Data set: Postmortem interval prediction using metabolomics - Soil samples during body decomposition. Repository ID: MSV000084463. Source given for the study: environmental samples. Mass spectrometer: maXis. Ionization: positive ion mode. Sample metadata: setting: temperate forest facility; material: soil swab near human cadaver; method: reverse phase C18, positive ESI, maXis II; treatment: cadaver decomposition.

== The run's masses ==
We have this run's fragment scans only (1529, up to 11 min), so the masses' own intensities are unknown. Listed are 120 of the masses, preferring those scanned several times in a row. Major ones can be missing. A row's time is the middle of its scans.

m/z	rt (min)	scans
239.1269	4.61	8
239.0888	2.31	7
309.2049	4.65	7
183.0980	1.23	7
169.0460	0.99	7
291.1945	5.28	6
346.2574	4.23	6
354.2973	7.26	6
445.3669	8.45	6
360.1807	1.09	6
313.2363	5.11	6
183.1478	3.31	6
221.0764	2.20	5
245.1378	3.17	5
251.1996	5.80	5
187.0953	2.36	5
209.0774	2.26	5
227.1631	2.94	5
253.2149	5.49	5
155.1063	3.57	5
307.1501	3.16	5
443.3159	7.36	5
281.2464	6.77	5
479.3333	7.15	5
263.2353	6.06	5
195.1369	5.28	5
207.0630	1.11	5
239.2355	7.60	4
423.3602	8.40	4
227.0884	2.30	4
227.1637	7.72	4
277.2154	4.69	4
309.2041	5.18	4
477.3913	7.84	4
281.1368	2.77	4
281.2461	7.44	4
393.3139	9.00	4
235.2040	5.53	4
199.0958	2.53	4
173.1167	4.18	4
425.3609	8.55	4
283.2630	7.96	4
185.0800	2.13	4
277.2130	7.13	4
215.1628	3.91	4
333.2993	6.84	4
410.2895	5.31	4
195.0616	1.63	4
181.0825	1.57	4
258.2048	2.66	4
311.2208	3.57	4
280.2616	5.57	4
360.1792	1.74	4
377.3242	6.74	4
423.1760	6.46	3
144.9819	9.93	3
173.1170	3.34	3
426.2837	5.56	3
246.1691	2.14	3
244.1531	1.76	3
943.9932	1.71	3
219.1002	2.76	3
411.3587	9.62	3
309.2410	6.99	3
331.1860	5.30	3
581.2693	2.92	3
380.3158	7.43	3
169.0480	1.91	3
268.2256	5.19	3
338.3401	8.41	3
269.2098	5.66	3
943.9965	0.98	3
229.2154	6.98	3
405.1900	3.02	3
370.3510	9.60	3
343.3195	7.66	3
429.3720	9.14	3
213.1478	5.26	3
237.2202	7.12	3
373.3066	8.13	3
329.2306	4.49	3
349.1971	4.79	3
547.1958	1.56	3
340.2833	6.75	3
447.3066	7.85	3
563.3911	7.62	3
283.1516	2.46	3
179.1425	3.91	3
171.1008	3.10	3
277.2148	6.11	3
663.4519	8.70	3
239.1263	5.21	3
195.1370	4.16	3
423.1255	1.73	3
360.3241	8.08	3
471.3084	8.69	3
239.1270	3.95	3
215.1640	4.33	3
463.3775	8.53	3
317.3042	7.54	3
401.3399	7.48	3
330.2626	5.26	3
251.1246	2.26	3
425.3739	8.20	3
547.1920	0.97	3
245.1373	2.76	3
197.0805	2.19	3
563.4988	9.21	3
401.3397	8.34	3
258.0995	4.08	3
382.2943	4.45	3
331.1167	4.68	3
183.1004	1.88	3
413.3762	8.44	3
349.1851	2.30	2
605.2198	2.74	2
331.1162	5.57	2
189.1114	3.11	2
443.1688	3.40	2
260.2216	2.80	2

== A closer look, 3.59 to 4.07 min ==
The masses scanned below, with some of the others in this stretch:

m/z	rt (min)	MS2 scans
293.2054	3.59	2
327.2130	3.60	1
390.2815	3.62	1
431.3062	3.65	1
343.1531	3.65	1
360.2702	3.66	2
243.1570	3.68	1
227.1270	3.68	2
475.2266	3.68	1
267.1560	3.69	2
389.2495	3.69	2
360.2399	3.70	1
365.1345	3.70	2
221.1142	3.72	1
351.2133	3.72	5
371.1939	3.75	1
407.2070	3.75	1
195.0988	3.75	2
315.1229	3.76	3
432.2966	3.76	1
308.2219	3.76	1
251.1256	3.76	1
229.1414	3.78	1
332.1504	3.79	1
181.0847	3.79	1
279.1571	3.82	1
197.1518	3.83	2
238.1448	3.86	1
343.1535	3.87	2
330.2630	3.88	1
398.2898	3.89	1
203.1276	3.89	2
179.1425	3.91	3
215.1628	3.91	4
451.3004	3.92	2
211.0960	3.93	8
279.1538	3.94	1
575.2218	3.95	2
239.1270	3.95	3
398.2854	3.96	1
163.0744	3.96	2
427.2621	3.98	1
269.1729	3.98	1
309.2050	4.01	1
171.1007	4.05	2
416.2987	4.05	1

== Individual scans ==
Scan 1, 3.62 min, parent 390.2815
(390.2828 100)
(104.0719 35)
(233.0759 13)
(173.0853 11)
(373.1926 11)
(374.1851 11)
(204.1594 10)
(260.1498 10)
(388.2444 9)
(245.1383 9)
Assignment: By mass alone: 104.0719 C4H10NO2+.

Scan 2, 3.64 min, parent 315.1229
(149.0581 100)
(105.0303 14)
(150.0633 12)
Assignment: Likely Diethylene glycol dibenzoate, O=C(OCCOCCOC(=O)c1ccccc1)c1ccccc1 (C18H18O5, [M+H]+). A better scan would help confirm this. Confidence 0.84.
Candidates for C18H18O5 [M+H]+, with the chance of each: Diethylene glycol dibenzoate, O=C(OCCOCCOC(=O)c1ccccc1)c1ccccc1: 0.84; not listed: 0.16

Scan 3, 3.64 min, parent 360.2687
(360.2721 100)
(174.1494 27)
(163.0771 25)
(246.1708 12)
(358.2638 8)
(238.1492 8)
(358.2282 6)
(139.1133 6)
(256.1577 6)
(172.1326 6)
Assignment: By mass alone: 139.1133 C9H15O+.

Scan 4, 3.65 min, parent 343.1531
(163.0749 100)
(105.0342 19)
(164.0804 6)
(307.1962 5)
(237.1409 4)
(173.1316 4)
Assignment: Tentatively Di(propylene glycol) dibenzoate, CC(COCC(C)OC(=O)c1ccccc1)OC(=O)c1ccccc1 (C20H22O5, [M+H]+). Confidence 0.56. Class: Benzene and substituted derivatives.
Candidates for C20H22O5 [M+H]+, with the chance of each: Di(propylene glycol) dibenzoate, CC(COCC(C)OC(=O)c1ccccc1)OC(=O)c1ccccc1: 0.56; 2-(2-benzoyloxypropoxy)propyl benzoate, CC(COC(=O)c1ccccc1)OCC(C)OC(=O)c1ccccc1: 0.11; 3-(3-benzoyloxypropoxy)propyl benzoate, O=C(OCCCOCCCOC(=O)c1ccccc1)c1ccccc1: 0.10; 2-(1-benzoyloxypropan-2-yloxy)propyl benzoate, CC(COC(=O)c1ccccc1)OC(C)COC(=O)c1ccccc1: 0.09; not listed: 0.14

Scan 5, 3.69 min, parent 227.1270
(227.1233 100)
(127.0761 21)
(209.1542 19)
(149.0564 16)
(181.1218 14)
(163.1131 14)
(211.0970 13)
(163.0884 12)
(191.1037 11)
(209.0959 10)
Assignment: Neutral losses: CH2O2 to 181.1218, CH2O2 + H2O to 163.1131.

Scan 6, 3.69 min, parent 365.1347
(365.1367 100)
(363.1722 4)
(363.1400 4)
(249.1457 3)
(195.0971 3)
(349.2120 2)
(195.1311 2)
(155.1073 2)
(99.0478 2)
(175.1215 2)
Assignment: The ion is C20H22NaO5+. Another ion of the same compound would help confirm this.

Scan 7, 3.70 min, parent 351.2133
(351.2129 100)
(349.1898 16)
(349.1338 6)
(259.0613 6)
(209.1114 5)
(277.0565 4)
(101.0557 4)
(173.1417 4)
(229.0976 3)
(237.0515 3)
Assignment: Ion formula probably C18H32NaO5+. A better scan would help confirm this.

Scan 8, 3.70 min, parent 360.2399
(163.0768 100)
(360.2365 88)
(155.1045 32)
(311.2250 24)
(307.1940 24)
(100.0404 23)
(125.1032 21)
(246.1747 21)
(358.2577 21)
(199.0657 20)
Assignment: By mass alone: 100.0404 C4H6NO2+.

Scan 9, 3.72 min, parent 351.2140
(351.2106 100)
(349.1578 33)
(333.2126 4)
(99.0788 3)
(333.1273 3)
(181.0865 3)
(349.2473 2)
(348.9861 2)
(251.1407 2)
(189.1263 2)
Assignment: Ion formula probably C18H32NaO5+. A better scan would help confirm this.

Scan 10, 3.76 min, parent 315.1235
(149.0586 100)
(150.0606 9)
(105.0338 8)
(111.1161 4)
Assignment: Likely Diethylene glycol dibenzoate, O=C(OCCOCCOC(=O)c1ccccc1)c1ccccc1 (C18H18O5, [M+H]+). A better scan would help confirm this. Confidence 0.83.
Candidates for C18H18O5 [M+H]+, with the chance of each: Diethylene glycol dibenzoate, O=C(OCCOCCOC(=O)c1ccccc1)c1ccccc1: 0.83; not listed: 0.17

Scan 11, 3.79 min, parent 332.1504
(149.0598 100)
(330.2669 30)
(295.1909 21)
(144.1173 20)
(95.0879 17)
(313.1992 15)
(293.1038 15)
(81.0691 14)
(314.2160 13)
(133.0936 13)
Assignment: The ion is C18H22NO5+. A better scan would help confirm this.

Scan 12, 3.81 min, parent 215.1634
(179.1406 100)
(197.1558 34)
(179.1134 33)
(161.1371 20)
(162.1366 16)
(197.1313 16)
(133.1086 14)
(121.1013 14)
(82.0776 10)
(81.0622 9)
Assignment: The ion is C12H23O3+. A better scan would help confirm this.

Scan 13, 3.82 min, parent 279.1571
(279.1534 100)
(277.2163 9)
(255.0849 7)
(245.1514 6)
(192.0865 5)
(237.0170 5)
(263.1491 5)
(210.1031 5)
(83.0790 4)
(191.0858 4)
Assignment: No confident match or formula.

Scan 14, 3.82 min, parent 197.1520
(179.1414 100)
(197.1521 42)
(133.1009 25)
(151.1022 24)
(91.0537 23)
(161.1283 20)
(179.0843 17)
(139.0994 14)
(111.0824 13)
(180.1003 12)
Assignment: Ion formula probably C12H21O2+. A better scan would help confirm this. Confidence 0.83.
Candidates for C12H20O2 [M+H]+, with the chance of each: 6-Dodecen-4-olide, CCCCCC=CCC1CCC(=O)O1: 0.17; 5-[(Z)-oct-5-enyl]oxolan-2-one, CCC=CCCCCC1CCC(=O)O1: 0.12; 5-[(Z)-oct-6-enyl]oxolan-2-one, CC=CCCCCCC1CCC(=O)O1: 0.10; 5-oct-4-enyloxolan-2-one, CCCC=CCCCC1CCC(=O)O1: 0.05; not listed: 0.56

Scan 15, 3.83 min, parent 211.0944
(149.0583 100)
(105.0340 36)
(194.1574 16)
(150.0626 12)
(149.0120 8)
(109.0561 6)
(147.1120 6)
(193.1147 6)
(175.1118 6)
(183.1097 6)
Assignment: Likely 2-(2-Hydroxyethoxy)ethyl benzoate, O=C(OCCOCCO)c1ccccc1 (C11H14O4, [M+H]+). Confidence 0.76. Class: Benzene and substituted derivatives. A better scan would help confirm this.
Candidates for C11H14O4 [M+H]+, with the chance of each: 2-(2-Hydroxyethoxy)ethyl benzoate, O=C(OCCOCCO)c1ccccc1: 0.76; not listed: 0.24

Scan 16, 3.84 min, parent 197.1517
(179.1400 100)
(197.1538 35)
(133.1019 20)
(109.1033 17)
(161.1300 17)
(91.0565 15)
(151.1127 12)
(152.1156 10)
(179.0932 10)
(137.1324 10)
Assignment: Ion formula probably C12H21O2+.

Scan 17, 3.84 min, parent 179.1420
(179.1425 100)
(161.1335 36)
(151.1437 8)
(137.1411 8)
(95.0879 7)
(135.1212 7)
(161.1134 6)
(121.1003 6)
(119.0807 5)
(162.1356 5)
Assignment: Ion C12H19O+, likely [M+H]+ of C12H18O; structure open.

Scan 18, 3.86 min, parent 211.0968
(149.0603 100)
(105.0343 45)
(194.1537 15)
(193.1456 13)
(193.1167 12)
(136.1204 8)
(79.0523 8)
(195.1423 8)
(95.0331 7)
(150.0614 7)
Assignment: Ion formula probably C11H15O4+. Confidence 0.62.
Candidates for C11H14O4 [M+H]+, with the chance of each: 2-(2-Hydroxyethoxy)ethyl benzoate, O=C(OCCOCCO)c1ccccc1: 0.45; 2-(methoxymethoxy)ethyl benzoate, COCOCCOC(=O)c1ccccc1: 0.06; not listed: 0.49

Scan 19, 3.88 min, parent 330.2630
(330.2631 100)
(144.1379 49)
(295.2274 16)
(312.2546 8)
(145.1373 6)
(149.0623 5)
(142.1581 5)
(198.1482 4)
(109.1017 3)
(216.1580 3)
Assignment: Ion C18H36NO4+, likely [M+H]+ of C18H35NO4; structure open. Confidence 0.86.

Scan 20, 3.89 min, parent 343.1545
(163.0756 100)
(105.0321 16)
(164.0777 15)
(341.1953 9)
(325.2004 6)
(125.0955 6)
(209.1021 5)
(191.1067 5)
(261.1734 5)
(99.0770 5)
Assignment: Likely Di(propylene glycol) dibenzoate, CC(COCC(C)OC(=O)c1ccccc1)OC(=O)c1ccccc1 (C20H22O5, [M+H]+). Confidence 0.80.
Candidates for C20H22O5 [M+H]+, with the chance of each: Di(propylene glycol) dibenzoate, CC(COCC(C)OC(=O)c1ccccc1)OC(=O)c1ccccc1: 0.80; 2-(2-benzoyloxypropoxy)propyl benzoate, CC(COC(=O)c1ccccc1)OCC(C)OC(=O)c1ccccc1: 0.03; not listed: 0.17

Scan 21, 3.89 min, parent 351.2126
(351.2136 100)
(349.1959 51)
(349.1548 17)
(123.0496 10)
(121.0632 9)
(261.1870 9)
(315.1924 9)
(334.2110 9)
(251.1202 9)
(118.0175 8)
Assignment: Ion formula probably C18H32NaO5+. A better scan would help confirm this.

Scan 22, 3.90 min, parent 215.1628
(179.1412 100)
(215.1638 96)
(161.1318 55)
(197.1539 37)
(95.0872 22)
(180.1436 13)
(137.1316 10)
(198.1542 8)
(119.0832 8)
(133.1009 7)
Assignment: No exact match. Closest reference: 3-hydroxylauric acid, CCCCCCCCCC(O)CC(=O)O ([M+H]+ 217.1798), shifted by -2.0157 (-H2). Ion C12H23O3+, neutral C12H22O3. Reads as two fewer hydrogens (one more ring or double bond). The formula is firmer than the structure.

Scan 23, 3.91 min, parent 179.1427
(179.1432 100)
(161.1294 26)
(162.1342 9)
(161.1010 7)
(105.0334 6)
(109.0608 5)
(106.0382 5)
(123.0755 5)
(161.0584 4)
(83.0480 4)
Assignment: Appears at about the same time as scan 22, and together they fit one molecule, C12H22O3, as [M+H]+ there and [M+H-2H2O]+ here. That would make the ion C12H19O+.

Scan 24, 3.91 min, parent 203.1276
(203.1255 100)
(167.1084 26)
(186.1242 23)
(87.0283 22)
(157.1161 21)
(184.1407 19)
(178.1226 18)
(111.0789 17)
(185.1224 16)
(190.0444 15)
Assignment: The ion is C10H19O4+. A better scan would help confirm this.

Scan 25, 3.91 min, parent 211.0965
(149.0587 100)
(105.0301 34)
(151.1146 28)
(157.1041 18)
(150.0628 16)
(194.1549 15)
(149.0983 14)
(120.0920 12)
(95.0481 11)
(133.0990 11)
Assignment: The ion is C11H15O4+. A better scan would help confirm this.

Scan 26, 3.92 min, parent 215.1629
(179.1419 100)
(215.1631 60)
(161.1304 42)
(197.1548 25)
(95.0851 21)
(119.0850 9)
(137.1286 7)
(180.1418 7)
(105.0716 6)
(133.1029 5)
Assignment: Ion C12H23O3+, likely [M+H]+ of C12H22O3; structure open. Confidence 0.91.

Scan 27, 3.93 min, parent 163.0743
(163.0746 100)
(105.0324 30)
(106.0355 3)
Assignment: The ion is C10H11O2+. A better scan would help confirm this. Confidence 0.98.
Candidates for C10H10O2 [M+H]+, with the chance of each: Benzoylacetone, CC(=O)CC(=O)c1ccccc1: 0.26; Allyl benzoate, C=CCOC(=O)c1ccccc1: 0.18; not listed: 0.56

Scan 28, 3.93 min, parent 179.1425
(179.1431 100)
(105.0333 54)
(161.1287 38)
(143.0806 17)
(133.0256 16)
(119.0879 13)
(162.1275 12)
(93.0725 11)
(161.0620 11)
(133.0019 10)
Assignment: Appears at about the same time as scan 22, and together they fit one molecule, C12H22O3, as [M+H]+ there and [M+H-2H2O]+ here. The ion is then C12H19O+.

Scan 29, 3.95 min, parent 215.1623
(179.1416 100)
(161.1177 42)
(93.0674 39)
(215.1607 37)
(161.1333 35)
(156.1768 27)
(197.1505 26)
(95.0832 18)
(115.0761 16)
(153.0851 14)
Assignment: Ion C12H23O3+, likely [M+H]+ of C12H22O3; structure open. A better scan would help confirm this. Confidence 0.92.

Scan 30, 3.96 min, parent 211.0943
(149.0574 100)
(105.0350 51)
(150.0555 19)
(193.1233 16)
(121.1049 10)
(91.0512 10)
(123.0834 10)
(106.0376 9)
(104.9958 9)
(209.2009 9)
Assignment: The ion is C11H15O4+. A better scan would help confirm this. Some main peaks are unassigned, so the spectrum may be mixed.

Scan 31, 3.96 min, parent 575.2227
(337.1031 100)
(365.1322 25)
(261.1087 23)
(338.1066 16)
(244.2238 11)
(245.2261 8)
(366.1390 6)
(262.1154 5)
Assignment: Ion formula probably C31H36NaO9+. Confidence 0.60.

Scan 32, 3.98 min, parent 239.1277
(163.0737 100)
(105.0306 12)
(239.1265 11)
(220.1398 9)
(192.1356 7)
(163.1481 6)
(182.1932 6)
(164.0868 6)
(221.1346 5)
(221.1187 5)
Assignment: Ion formula probably C13H19O4+. Confidence 0.54.

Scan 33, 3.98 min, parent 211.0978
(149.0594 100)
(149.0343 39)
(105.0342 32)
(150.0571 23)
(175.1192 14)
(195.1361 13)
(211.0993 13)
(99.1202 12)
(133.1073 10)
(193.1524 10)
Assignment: Ion C11H15O4+, likely [M+H]+ of C11H14O4; structure open. A better scan would help confirm this. Confidence 0.78.
Candidates for C11H14O4 [M+H]+, with the chance of each: 2-(2-Hydroxyethoxy)ethyl benzoate, O=C(OCCOCCO)c1ccccc1: 0.40; 2-(1-hydroxyethoxy)ethyl benzoate, CC(O)OCCOC(=O)c1ccccc1: 0.03; not listed: 0.57

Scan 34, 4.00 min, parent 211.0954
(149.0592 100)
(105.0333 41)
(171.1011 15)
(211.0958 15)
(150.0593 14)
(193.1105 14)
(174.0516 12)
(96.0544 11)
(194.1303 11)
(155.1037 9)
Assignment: Ion formula probably C11H15O4+. Confidence 0.68.
Candidates for C11H14O4 [M+H]+, with the chance of each: 2-(2-Hydroxyethoxy)ethyl benzoate, O=C(OCCOCCO)c1ccccc1: 0.46; not listed: 0.54

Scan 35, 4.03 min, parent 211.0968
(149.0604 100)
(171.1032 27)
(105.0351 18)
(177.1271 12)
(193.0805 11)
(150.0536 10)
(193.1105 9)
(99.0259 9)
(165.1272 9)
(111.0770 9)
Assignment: Tentatively 2-(2-Hydroxyethoxy)ethyl benzoate, O=C(OCCOCCO)c1ccccc1 (C11H14O4, [M+H]+). A better scan would help confirm this. Confidence 0.54.
Candidates for C11H14O4 [M+H]+, with the chance of each: 2-(2-Hydroxyethoxy)ethyl benzoate, O=C(OCCOCCO)c1ccccc1: 0.54; 2-(methoxymethoxy)ethyl benzoate, COCOCCOC(=O)c1ccccc1: 0.04; not listed: 0.42

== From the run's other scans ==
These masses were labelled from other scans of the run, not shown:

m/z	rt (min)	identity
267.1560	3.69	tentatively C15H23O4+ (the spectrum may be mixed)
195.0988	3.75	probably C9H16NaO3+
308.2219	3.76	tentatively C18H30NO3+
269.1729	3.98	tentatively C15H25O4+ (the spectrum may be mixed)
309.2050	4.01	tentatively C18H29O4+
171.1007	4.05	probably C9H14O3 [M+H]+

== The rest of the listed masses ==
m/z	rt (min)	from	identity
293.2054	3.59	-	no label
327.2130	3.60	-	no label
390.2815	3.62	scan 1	no label
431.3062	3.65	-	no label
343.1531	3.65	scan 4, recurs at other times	tentatively Di(propylene glycol) dibenzoate, C20H22O5 [M+H]+, usually a lab contaminant (perhaps background, or a peak's tail)
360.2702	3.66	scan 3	no label
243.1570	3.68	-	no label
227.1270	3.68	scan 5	no label
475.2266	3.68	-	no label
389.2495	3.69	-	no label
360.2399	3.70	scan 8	no label
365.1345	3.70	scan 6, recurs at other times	probably C20H22NaO5+ (perhaps background, or a peak's tail)
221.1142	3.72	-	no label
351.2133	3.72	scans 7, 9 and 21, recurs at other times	tentatively C18H32NaO5+ (perhaps background, or a peak's tail)
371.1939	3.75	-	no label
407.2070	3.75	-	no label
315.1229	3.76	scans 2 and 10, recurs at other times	likely Diethylene glycol dibenzoate, C18H18O5 [M+H]+, usually a lab contaminant (perhaps background, or a peak's tail)
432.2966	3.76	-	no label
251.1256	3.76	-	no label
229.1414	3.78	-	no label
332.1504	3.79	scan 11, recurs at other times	probably C18H22NO5+ (perhaps background, or a peak's tail)
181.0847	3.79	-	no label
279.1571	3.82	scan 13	no label
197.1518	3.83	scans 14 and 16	tentatively C12H21O2+
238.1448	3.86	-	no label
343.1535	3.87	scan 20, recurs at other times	likely Di(propylene glycol) dibenzoate, C20H22O5 [M+H]+, usually a lab contaminant (perhaps background, or a peak's tail)
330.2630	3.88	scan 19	probably C18H35NO4 [M+H]+
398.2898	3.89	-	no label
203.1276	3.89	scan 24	probably C10H19O4+
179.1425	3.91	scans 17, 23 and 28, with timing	probably [M+H-2H2O]+ of the molecule that gives 215.1628 (C12H22O3)
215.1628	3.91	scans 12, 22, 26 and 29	probably C12H22O3 [M+H]+
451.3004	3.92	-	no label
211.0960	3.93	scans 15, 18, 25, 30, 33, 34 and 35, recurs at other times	likely 2-(2-Hydroxyethoxy)ethyl benzoate, C11H14O4 [M+H]+, usually a lab contaminant (perhaps background, or a peak's tail)
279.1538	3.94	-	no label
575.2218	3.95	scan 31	tentatively C31H36NaO9+
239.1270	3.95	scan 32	tentatively C13H19O4+
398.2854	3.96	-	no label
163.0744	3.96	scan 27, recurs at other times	probably C10H11O2+ (perhaps background, or a peak's tail)
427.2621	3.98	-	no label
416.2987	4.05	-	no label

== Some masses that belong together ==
- At 3.91 min, 2 masses probably come from one molecule, C12H22O3: 215.1628 [M+H]+ and 179.1425 [M+H-2H2O]+.